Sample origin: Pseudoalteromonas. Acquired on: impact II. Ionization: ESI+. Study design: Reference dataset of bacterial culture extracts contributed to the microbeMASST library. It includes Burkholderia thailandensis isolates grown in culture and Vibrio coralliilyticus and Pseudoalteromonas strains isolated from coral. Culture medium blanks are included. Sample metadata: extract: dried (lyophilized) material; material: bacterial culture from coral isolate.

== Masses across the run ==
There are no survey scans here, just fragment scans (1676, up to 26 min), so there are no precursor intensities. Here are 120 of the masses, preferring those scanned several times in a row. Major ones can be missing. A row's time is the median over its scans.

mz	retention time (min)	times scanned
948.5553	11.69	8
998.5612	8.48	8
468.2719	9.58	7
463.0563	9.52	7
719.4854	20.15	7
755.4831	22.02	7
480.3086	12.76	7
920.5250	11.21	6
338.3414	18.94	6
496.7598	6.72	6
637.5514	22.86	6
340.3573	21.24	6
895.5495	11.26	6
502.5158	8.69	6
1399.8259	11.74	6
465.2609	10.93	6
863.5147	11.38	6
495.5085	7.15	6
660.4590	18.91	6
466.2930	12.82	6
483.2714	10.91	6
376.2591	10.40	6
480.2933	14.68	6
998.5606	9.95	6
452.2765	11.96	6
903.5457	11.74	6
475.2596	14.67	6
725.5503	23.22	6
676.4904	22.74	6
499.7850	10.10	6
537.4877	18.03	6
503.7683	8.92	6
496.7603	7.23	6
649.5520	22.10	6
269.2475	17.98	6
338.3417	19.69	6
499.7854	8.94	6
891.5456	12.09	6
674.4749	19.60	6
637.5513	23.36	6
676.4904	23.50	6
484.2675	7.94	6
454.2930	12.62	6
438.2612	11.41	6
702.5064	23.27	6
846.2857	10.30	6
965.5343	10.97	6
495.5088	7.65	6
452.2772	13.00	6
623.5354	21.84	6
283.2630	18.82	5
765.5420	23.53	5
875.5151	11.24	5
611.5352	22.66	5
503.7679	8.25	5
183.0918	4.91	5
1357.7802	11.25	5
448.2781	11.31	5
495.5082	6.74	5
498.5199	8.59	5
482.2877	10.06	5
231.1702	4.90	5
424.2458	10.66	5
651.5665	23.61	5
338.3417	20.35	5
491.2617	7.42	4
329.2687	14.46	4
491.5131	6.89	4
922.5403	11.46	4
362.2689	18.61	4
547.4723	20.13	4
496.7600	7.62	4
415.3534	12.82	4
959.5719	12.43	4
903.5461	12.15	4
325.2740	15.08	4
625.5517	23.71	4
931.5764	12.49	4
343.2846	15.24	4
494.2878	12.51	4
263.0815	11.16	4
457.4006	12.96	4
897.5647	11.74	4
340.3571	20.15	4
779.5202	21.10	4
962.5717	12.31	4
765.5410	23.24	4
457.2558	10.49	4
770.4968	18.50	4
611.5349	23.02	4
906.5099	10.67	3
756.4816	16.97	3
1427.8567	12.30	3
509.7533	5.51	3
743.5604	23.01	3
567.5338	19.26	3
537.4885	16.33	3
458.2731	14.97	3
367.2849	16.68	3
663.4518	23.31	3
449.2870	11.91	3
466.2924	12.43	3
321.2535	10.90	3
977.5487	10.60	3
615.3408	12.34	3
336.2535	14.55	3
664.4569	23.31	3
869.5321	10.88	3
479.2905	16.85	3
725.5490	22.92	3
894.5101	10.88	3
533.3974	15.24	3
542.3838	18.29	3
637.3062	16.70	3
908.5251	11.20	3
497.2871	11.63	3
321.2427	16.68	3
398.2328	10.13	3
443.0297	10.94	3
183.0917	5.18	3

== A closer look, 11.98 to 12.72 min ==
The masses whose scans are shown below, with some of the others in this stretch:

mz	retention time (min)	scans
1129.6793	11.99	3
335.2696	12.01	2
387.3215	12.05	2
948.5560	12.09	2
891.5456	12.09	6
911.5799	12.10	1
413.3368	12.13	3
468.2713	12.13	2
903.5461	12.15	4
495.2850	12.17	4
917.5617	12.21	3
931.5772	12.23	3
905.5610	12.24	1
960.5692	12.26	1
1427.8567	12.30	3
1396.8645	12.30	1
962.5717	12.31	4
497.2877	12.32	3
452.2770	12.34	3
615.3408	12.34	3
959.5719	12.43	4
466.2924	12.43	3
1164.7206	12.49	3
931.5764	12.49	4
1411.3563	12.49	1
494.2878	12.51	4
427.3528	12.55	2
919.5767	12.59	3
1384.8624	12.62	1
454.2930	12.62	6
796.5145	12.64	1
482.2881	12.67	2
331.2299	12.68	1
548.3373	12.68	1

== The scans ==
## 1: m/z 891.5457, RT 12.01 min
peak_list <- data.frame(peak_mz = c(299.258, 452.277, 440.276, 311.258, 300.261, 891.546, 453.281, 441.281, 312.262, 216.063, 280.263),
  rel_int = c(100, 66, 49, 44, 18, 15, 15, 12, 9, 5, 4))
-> Ion formula probably C41H76N7O14+. What was isolated is the M+1 isotope of that ion. Estimated probability 0.63.

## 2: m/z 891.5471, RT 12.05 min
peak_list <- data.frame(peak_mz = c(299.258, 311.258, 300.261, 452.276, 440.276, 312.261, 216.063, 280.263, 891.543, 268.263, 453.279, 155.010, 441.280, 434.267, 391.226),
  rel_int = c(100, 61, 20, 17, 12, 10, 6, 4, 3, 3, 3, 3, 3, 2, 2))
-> Ion formula probably C41H76N7O14+. What was isolated is the M+1 isotope of that ion. Estimated probability 0.71.

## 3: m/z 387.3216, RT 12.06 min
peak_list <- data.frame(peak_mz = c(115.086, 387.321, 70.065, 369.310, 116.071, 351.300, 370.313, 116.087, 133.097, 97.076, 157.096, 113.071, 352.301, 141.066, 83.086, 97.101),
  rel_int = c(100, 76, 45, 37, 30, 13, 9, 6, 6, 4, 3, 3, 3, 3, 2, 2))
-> Tentatively 3-hydroxyhexadecanoyl ornithine, CCCCCCCCCCCCCC(O)CC(=O)NC(CCCN)C(=O)O or a related isomer (C21H42N2O4, [M+H]+). Estimated probability 0.55.
Assigned peaks:
  70.065 = C4H8N+
  115.086 = C5H11N2O+
  116.071 = C5H10NO2+
  133.097 = C5H13N2O2+
  351.300 = C21H39N2O2+ loss of 2 H2O
  369.310 = C21H41N2O3+ loss of H2O
  387.321 = C21H43N2O4+ (precursor)

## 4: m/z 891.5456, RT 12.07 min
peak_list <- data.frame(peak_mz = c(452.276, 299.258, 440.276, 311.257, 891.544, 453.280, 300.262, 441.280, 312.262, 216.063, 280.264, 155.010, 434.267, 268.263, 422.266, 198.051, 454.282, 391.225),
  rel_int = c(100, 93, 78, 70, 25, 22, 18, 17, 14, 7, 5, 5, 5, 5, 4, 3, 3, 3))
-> Ion formula probably C41H76N7O14+. What was isolated is the M+1 isotope of that ion. Estimated probability 0.60.

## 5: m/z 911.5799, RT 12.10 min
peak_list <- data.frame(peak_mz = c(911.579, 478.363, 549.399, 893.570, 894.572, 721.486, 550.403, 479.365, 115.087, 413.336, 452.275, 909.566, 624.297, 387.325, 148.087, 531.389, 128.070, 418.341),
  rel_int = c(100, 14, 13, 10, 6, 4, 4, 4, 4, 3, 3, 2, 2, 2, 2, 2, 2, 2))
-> Precursor loses H2O to 893.570. Low-mass fragments fit 115.087 C5H11N2O+. No formula scored well. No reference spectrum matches.

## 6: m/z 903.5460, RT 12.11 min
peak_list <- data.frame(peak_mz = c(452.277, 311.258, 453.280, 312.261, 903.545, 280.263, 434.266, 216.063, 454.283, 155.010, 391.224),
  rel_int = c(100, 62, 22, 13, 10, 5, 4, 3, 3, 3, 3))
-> Ion formula probably C42H85N2O14P2+. Estimated probability 0.82. Class: Glycerophospholipids.
Assigned peaks:
  280.263 = C18H34NO+
  311.258 = C19H35O3+
  434.266 = C21H41NO6P+
  452.277 = C21H43NO7P+
  903.545 = C42H85N2O14P2+ (precursor)

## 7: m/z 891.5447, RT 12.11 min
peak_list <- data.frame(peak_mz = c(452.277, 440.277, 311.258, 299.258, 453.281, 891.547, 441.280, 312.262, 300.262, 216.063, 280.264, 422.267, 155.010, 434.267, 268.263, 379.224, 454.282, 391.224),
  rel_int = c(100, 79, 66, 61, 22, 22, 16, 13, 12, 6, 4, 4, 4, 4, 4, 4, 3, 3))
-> Ion formula probably C41H76N7O14+. What was isolated is the M+1 isotope of that ion. Estimated probability 0.50.

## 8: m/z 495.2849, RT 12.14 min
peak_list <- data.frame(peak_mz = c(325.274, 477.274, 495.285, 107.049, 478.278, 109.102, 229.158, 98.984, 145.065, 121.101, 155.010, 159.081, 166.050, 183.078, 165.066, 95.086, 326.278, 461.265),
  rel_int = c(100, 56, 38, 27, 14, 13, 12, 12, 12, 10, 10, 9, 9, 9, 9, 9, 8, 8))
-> C29H39N2O5+; most likely C29H38N2O5 as [M+H]+. No structure assigned.

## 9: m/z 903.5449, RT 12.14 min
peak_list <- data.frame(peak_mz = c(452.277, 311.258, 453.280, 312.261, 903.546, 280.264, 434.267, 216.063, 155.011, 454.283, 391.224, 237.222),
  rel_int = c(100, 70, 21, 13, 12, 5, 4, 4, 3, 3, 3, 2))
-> Ion formula probably C42H85N2O14P2+. Estimated probability 0.82.
Assigned peaks:
  280.264 = C18H34NO+
  311.258 = C19H35O3+
  452.277 = C21H43NO7P+
  903.546 = C42H85N2O14P2+ (precursor)

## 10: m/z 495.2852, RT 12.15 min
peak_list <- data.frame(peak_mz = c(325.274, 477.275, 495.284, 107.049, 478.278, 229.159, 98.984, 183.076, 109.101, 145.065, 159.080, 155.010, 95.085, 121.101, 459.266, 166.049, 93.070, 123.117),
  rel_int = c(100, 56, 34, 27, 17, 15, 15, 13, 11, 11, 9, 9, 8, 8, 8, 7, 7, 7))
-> C29H39N2O5+; most likely C29H38N2O5 as [M+H]+. No structure assigned. Estimated probability 0.88.
Structure candidates for C29H38N2O5 [M+H]+, most likely first:
  Ikarugamycin epoxide, CCC1C(C)CC2C3CC4C=CC(O)=C5C(=O)NC(CCCNC(=O)C=CCC4C3C3OC3C12)C5=O: 12%
  Xanthobaccin C, CCC1CC2CC3C4CC=CC(=O)NCCCC5NC(=O)C(=C5O)C(=O)C=CC4CC(=O)C3C2C1C: 7%
  none of these: 81%
Assigned peaks:
  93.070 = C7H9+
  95.085 = C7H11+
  107.049 = C7H7O+
  109.101 = C8H13+
  121.101 = C9H13+
  123.117 = C9H15+
  145.065 = C10H9O+
  159.080 = C11H11O+
  166.049 = C8H8NO3+
  183.076 = C8H11N2O3+
  229.159 = C16H21O+
  459.266 = C29H35N2O3+ loss of 2 H2O
  477.275 = C29H37N2O4+ loss of H2O
  495.284 = C29H39N2O5+ (precursor)

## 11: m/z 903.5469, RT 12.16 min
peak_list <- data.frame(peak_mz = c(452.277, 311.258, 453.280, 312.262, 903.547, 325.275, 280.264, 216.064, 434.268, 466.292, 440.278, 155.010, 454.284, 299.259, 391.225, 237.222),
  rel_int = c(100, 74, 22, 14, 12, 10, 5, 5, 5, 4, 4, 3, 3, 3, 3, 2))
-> Ion formula probably C42H85N2O14P2+. Estimated probability 0.82. Class: Glycerophospholipids.
Assigned peaks:
  216.064 = C5H15NO6P+
  280.264 = C18H34NO+
  311.258 = C19H35O3+
  325.275 = C20H37O3+
  452.277 = C21H43NO7P+
  466.292 = C22H45NO7P+
  903.547 = C42H85N2O14P2+ (precursor)

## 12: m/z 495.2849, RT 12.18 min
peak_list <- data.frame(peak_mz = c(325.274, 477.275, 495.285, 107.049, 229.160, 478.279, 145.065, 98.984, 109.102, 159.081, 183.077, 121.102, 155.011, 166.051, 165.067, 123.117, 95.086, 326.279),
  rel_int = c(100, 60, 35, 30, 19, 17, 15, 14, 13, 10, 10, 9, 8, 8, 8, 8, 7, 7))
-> C29H39N2O5+; most likely C29H38N2O5 as [M+H]+. No structure assigned.

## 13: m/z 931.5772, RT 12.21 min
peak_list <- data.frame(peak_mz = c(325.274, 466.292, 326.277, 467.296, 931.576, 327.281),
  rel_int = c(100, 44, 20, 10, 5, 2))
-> Ion formula probably C44H89N2O14P2+. Estimated probability 0.81. Class: Glycerophospholipids.
Assigned peaks:
  325.274 = C20H37O3+
  466.292 = C22H45NO7P+
  931.576 = C44H89N2O14P2+ (precursor)

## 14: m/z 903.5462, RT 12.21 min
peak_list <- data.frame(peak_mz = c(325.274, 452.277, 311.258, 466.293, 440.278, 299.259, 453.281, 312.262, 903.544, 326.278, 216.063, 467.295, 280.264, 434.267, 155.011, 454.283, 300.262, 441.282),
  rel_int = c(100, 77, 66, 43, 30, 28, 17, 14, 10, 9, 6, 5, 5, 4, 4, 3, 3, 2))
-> Probably LPE 16:1, C21H42NO7P, as [2M+H]+. Another ion of the same compound would help confirm this. Estimated probability 0.75.
Assigned peaks:
  216.063 = C5H15NO6P+
  280.264 = C18H34NO+
  299.259 = C18H35O3+
  311.258 = C19H35O3+
  325.274 = C20H37O3+
  452.277 = C21H43NO7P+
  903.544 = C42H85N2O14P2+ (precursor)

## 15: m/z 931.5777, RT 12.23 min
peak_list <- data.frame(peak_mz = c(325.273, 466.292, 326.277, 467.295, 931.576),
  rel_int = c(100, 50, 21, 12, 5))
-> Ion formula probably C44H89N2O14P2+. Estimated probability 0.81. Class: Glycerophospholipids.
Assigned peaks:
  325.273 = C20H37O3+
  466.292 = C22H45NO7P+
  931.576 = C44H89N2O14P2+ (precursor)

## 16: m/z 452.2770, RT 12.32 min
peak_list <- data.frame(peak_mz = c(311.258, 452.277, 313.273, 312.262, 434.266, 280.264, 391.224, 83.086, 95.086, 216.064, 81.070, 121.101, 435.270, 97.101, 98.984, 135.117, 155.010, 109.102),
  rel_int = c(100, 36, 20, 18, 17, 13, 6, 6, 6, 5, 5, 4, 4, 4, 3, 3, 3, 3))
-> Fragments are those of a lysophosphatidylethanolamine. Mass fits LPE 16:1, C21H42NO7P, as [M+H]+.
Assigned peaks:
  81.070 = C6H9+
  83.086 = C6H11+
  95.086 = C7H11+
  121.101 = C9H13+
  280.264 = C18H34NO+
  311.258 = C19H35O3+
  313.273 = C19H37O3+
  391.224 = C19H36O6P+ loss of C2H7NO
  434.266 = C21H41NO6P+ loss of H2O
  452.277 = C21H43NO7P+ (precursor)

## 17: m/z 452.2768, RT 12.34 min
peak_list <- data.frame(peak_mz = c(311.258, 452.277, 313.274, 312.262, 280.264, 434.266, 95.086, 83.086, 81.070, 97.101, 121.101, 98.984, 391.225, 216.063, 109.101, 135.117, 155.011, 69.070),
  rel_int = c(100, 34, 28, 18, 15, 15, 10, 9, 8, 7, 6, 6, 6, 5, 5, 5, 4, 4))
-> Level 3: LPE 16:1 | C21H42NO7P | [M+H]+.
Assigned peaks:
  81.070 = C6H9+
  83.086 = C6H11+
  95.086 = C7H11+
  97.101 = C7H13+
  98.984 = H4O4P+
  109.101 = C8H13+
  121.101 = C9H13+
  135.117 = C10H15+
  216.063 = C5H15NO6P+
  280.264 = C18H34NO+
  311.258 = C19H35O3+
  313.274 = C19H37O3+
  391.225 = C19H36O6P+ loss of C2H7NO
  434.266 = C21H41NO6P+ loss of H2O
  452.277 = C21H43NO7P+ (precursor)

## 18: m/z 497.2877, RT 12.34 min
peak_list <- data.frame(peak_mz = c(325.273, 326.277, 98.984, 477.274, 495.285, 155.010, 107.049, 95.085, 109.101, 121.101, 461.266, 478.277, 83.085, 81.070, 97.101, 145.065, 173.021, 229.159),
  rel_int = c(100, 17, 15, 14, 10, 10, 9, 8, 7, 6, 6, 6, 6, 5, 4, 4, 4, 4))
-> C23H46O9P+; most likely C23H45O9P as [M+H]+. No structure assigned. Estimated probability 0.95.
Assigned peaks:
  81.070 = C6H9+
  83.085 = C6H11+
  95.085 = C7H11+
  97.101 = C7H13+
  98.984 = H4O4P+
  107.049 = C7H7O+
  109.101 = C8H13+
  121.101 = C9H13+
  155.010 = C3H8O5P+
  325.273 = C20H37O3+
  461.266 = C23H42O7P+ loss of 2 H2O

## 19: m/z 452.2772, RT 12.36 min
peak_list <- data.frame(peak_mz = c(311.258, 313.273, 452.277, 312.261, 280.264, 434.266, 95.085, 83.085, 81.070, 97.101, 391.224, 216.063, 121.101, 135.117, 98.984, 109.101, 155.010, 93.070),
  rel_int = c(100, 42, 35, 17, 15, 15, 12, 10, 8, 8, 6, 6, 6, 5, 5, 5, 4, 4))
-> lysophosphatidylethanolamine; LPE 16:1; C21H42NO7P; [M+H]+. Double-bond position and branching are not determined.
Assigned peaks:
  81.070 = C6H9+
  83.085 = C6H11+
  95.085 = C7H11+
  97.101 = C7H13+
  98.984 = H4O4P+
  109.101 = C8H13+
  121.101 = C9H13+
  135.117 = C10H15+
  155.010 = C3H8O5P+
  216.063 = C5H15NO6P+
  280.264 = C18H34NO+
  311.258 = C19H35O3+
  313.273 = C19H37O3+
  391.224 = C19H36O6P+ loss of C2H7NO
  434.266 = C21H41NO6P+ loss of H2O
  452.277 = C21H43NO7P+ (precursor)

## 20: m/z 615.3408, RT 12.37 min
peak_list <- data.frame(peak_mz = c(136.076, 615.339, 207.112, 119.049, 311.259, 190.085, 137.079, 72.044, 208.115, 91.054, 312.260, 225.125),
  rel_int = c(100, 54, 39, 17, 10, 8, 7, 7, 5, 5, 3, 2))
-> Low-mass fragments fit 136.076 C8H10NO+, 72.044 C3H6NO+. Often a marker: 136.076 (tyrosine immonium); isomers are possible. No formula scored well. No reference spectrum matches.

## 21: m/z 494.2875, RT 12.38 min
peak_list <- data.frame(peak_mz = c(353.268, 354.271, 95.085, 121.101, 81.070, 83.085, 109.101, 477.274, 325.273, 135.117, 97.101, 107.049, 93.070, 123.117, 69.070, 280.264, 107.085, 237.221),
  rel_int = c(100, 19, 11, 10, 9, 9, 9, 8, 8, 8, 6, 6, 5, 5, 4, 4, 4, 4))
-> Composition C23H45NO8P+; not identified further. Estimated probability 1.00. Class: Glycerophospholipids.
Assigned peaks:
  69.070 = C5H9+
  81.070 = C6H9+
  83.085 = C6H11+
  93.070 = C7H9+
  95.085 = C7H11+
  97.101 = C7H13+
  107.049 = C7H7O+
  107.085 = C8H11+
  109.101 = C8H13+
  121.101 = C9H13+
  123.117 = C9H15+
  135.117 = C10H15+
  280.264 = C18H34NO+
  325.273 = C20H37O3+
  353.268 = C21H37O4+

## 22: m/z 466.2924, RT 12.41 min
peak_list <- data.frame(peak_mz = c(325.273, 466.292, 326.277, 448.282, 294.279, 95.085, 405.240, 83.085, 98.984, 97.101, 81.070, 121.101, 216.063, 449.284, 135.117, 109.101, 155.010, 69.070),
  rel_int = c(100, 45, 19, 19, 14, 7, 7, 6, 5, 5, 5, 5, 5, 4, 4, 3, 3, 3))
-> LPE 17:1, C22H44NO7P, [M+H]+; lysophosphatidylethanolamine by its class-specific fragments.
Assigned peaks:
  81.070 = C6H9+
  83.085 = C6H11+
  95.085 = C7H11+
  97.101 = C7H13+
  98.984 = H4O4P+
  121.101 = C9H13+
  216.063 = C5H15NO6P+
  294.279 = C19H36NO+
  325.273 = C20H37O3+
  405.240 = C20H38O6P+ loss of C2H7NO
  448.282 = C22H43NO6P+ loss of H2O
  466.292 = C22H45NO7P+ (precursor)

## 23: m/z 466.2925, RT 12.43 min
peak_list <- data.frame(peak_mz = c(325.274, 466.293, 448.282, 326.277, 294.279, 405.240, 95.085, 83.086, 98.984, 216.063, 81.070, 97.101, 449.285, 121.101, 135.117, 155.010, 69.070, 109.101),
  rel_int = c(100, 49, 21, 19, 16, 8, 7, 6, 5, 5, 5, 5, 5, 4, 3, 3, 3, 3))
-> Lipid: LPE 17:1 (C22H44NO7P, [M+H]+). Double-bond position and branching are not determined.
Assigned peaks:
  81.070 = C6H9+
  83.086 = C6H11+
  95.085 = C7H11+
  97.101 = C7H13+
  98.984 = H4O4P+
  121.101 = C9H13+
  216.063 = C5H15NO6P+
  294.279 = C19H36NO+
  325.274 = C20H37O3+
  405.240 = C20H38O6P+ loss of C2H7NO
  448.282 = C22H43NO6P+ loss of H2O
  466.293 = C22H45NO7P+ (precursor)

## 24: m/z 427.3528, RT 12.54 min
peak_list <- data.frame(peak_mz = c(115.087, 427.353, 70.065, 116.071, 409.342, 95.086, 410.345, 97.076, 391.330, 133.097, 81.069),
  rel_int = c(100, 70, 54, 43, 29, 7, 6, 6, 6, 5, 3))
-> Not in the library, but it fragments like FA 16:1 amide of ornithine offset by +58.0419 = +C3H6O. 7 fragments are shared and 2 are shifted. Likely C24H46N2O4, observed as [M+H]+.
Assigned peaks:
  70.065 = C4H8N+
  81.069 = C6H9+
  95.086 = C7H11+
  97.076 = C5H9N2+
  115.087 = C5H11N2O+
  116.071 = C5H10NO2+
  133.097 = C5H13N2O2+
  391.330 = C24H43N2O2+ loss of 2 H2O
  409.342 = C24H45N2O3+ loss of H2O
  427.353 = C24H47N2O4+ (precursor)

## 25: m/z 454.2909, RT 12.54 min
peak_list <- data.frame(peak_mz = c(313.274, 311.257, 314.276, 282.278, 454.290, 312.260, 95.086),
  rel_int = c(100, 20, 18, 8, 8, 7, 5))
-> Fragments are those of a lysophosphatidylethanolamine. Mass fits LPE 16:0, C21H44NO7P, as [M+H]+.
Assigned peaks:
  95.086 = C7H11+
  282.278 = C18H36NO+
  311.257 = C19H35O3+
  313.274 = C19H37O3+
  454.290 = C21H45NO7P+ (precursor)

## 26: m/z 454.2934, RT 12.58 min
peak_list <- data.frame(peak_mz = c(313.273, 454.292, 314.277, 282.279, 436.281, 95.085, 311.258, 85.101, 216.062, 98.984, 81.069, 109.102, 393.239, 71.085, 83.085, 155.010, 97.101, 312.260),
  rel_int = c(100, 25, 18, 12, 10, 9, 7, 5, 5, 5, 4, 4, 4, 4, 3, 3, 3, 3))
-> lysophosphatidylethanolamine; LPE 16:0; C21H44NO7P; [M+H]+.
Assigned peaks:
  81.069 = C6H9+
  85.101 = C6H13+
  95.085 = C7H11+
  98.984 = H4O4P+
  109.102 = C8H13+
  216.062 = C5H15NO6P+
  282.279 = C18H36NO+
  311.258 = C19H35O3+
  313.273 = C19H37O3+
  393.239 = C19H38O6P+ loss of C2H7NO
  436.281 = C21H43NO6P+ loss of H2O
  454.292 = C21H45NO7P+ (precursor)

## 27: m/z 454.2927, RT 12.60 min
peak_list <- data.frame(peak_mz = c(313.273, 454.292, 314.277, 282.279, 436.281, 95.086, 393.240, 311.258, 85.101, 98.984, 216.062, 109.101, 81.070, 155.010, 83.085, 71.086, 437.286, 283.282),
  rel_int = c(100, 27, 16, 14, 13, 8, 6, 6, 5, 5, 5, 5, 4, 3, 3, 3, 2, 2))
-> LPE 16:0, C21H44NO7P, [M+H]+; lysophosphatidylethanolamine by its class-specific fragments.
Assigned peaks:
  85.101 = C6H13+
  95.086 = C7H11+
  98.984 = H4O4P+
  109.101 = C8H13+
  216.062 = C5H15NO6P+
  282.279 = C18H36NO+
  311.258 = C19H35O3+
  313.273 = C19H37O3+
  393.240 = C19H38O6P+ loss of C2H7NO
  436.281 = C21H43NO6P+ loss of H2O
  454.292 = C21H45NO7P+ (precursor)

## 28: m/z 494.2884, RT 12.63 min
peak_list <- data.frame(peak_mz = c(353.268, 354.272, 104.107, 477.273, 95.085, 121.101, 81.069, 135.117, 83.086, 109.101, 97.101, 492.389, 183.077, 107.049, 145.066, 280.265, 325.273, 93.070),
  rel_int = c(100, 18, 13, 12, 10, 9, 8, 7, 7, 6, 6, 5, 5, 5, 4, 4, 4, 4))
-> C23H45NO8P+; most likely C23H44NO8P as [M+H]+. No structure assigned. Estimated probability 0.98.
Assigned peaks:
  81.069 = C6H9+
  83.086 = C6H11+
  95.085 = C7H11+
  97.101 = C7H13+
  104.107 = C5H14NO+
  107.049 = C7H7O+
  109.101 = C8H13+
  121.101 = C9H13+
  135.117 = C10H15+
  145.066 = C10H9O+
  353.268 = C21H37O4+

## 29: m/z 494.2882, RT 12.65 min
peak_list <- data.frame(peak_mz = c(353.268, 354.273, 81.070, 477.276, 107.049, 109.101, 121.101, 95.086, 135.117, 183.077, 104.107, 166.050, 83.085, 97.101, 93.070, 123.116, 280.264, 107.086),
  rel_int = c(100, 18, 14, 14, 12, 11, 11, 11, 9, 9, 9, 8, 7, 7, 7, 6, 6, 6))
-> Composition C23H45NO8P+; not identified further. Estimated probability 1.00.
Assigned peaks:
  81.070 = C6H9+
  83.085 = C6H11+
  93.070 = C7H9+
  95.086 = C7H11+
  97.101 = C7H13+
  104.107 = C5H14NO+
  107.049 = C7H7O+
  107.086 = C8H11+
  109.101 = C8H13+
  121.101 = C9H13+
  123.116 = C9H15+
  135.117 = C10H15+
  166.050 = C8H8NO3+
  183.077 = C6H16O4P+
  280.264 = C18H34NO+
  353.268 = C21H37O4+

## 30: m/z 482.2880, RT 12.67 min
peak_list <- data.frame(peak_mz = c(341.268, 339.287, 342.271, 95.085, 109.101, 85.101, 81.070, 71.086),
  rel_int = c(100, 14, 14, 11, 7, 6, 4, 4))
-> Composition C22H45NO8P+; not identified further. Estimated probability 1.00.
Assigned peaks:
  71.086 = C5H11+
  81.070 = C6H9+
  85.101 = C6H13+
  95.085 = C7H11+
  109.101 = C8H13+
  341.268 = C20H37O4+

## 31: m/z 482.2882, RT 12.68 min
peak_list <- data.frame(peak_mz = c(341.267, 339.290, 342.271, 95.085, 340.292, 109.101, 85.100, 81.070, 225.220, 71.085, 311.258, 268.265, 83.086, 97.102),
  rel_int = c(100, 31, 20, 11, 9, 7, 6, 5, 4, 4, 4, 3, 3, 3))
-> Composition C22H45NO8P+; not identified further. Estimated probability 0.99. Class: Glycerophospholipids.
Assigned peaks:
  81.070 = C6H9+
  85.100 = C6H13+
  95.085 = C7H11+
  109.101 = C8H13+
  225.220 = C15H29O+
  339.290 = C21H39O3+
  341.267 = C20H37O4+

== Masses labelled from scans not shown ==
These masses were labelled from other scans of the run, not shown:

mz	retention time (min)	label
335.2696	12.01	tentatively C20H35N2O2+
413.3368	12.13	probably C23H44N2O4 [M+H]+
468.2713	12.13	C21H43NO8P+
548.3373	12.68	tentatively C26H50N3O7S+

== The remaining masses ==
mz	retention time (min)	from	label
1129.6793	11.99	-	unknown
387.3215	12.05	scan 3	tentatively 3-hydroxyhexadecanoyl ornithine or an isomer, C21H42N2O4 [M+H]+
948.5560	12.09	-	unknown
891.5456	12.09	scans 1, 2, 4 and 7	perhaps an isotope peak of C41H76N7O14+
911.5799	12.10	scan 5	unknown
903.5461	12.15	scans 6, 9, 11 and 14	likely LPE 16:1, C21H42NO7P [2M+H]+
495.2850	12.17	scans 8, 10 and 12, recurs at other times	probably C29H38N2O5 [M+H]+ (perhaps background, or a peak's tail)
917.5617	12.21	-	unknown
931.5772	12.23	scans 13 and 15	tentatively C44H89N2O14P2+
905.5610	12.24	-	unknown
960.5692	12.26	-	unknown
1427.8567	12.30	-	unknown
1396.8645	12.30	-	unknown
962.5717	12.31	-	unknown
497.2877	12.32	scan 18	probably C23H45O9P [M+H]+
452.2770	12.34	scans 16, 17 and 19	LPE 16:1, C21H42NO7P [M+H]+
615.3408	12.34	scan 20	unknown
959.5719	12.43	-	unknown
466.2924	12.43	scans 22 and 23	LPE 17:1, C22H44NO7P [M+H]+
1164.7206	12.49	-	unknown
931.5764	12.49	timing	probably [2M+H]+ of the molecule that gives 466.2924 (LPE 17:1)
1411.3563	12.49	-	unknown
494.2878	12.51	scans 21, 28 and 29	probably C23H44NO8P [M+H]+
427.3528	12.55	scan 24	probably C24H46N2O4 [M+H]+
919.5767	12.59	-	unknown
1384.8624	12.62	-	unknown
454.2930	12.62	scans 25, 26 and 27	LPE 16:0, C21H44NO7P [M+H]+
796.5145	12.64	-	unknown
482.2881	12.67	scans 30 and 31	C22H45NO8P+
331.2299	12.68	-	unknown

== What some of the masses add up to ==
- At 12.43 min, 2 masses probably come from one molecule, LPE 17:1 (C22H44NO7P): 466.2924 [M+H]+ and 931.5764 [2M+H]+.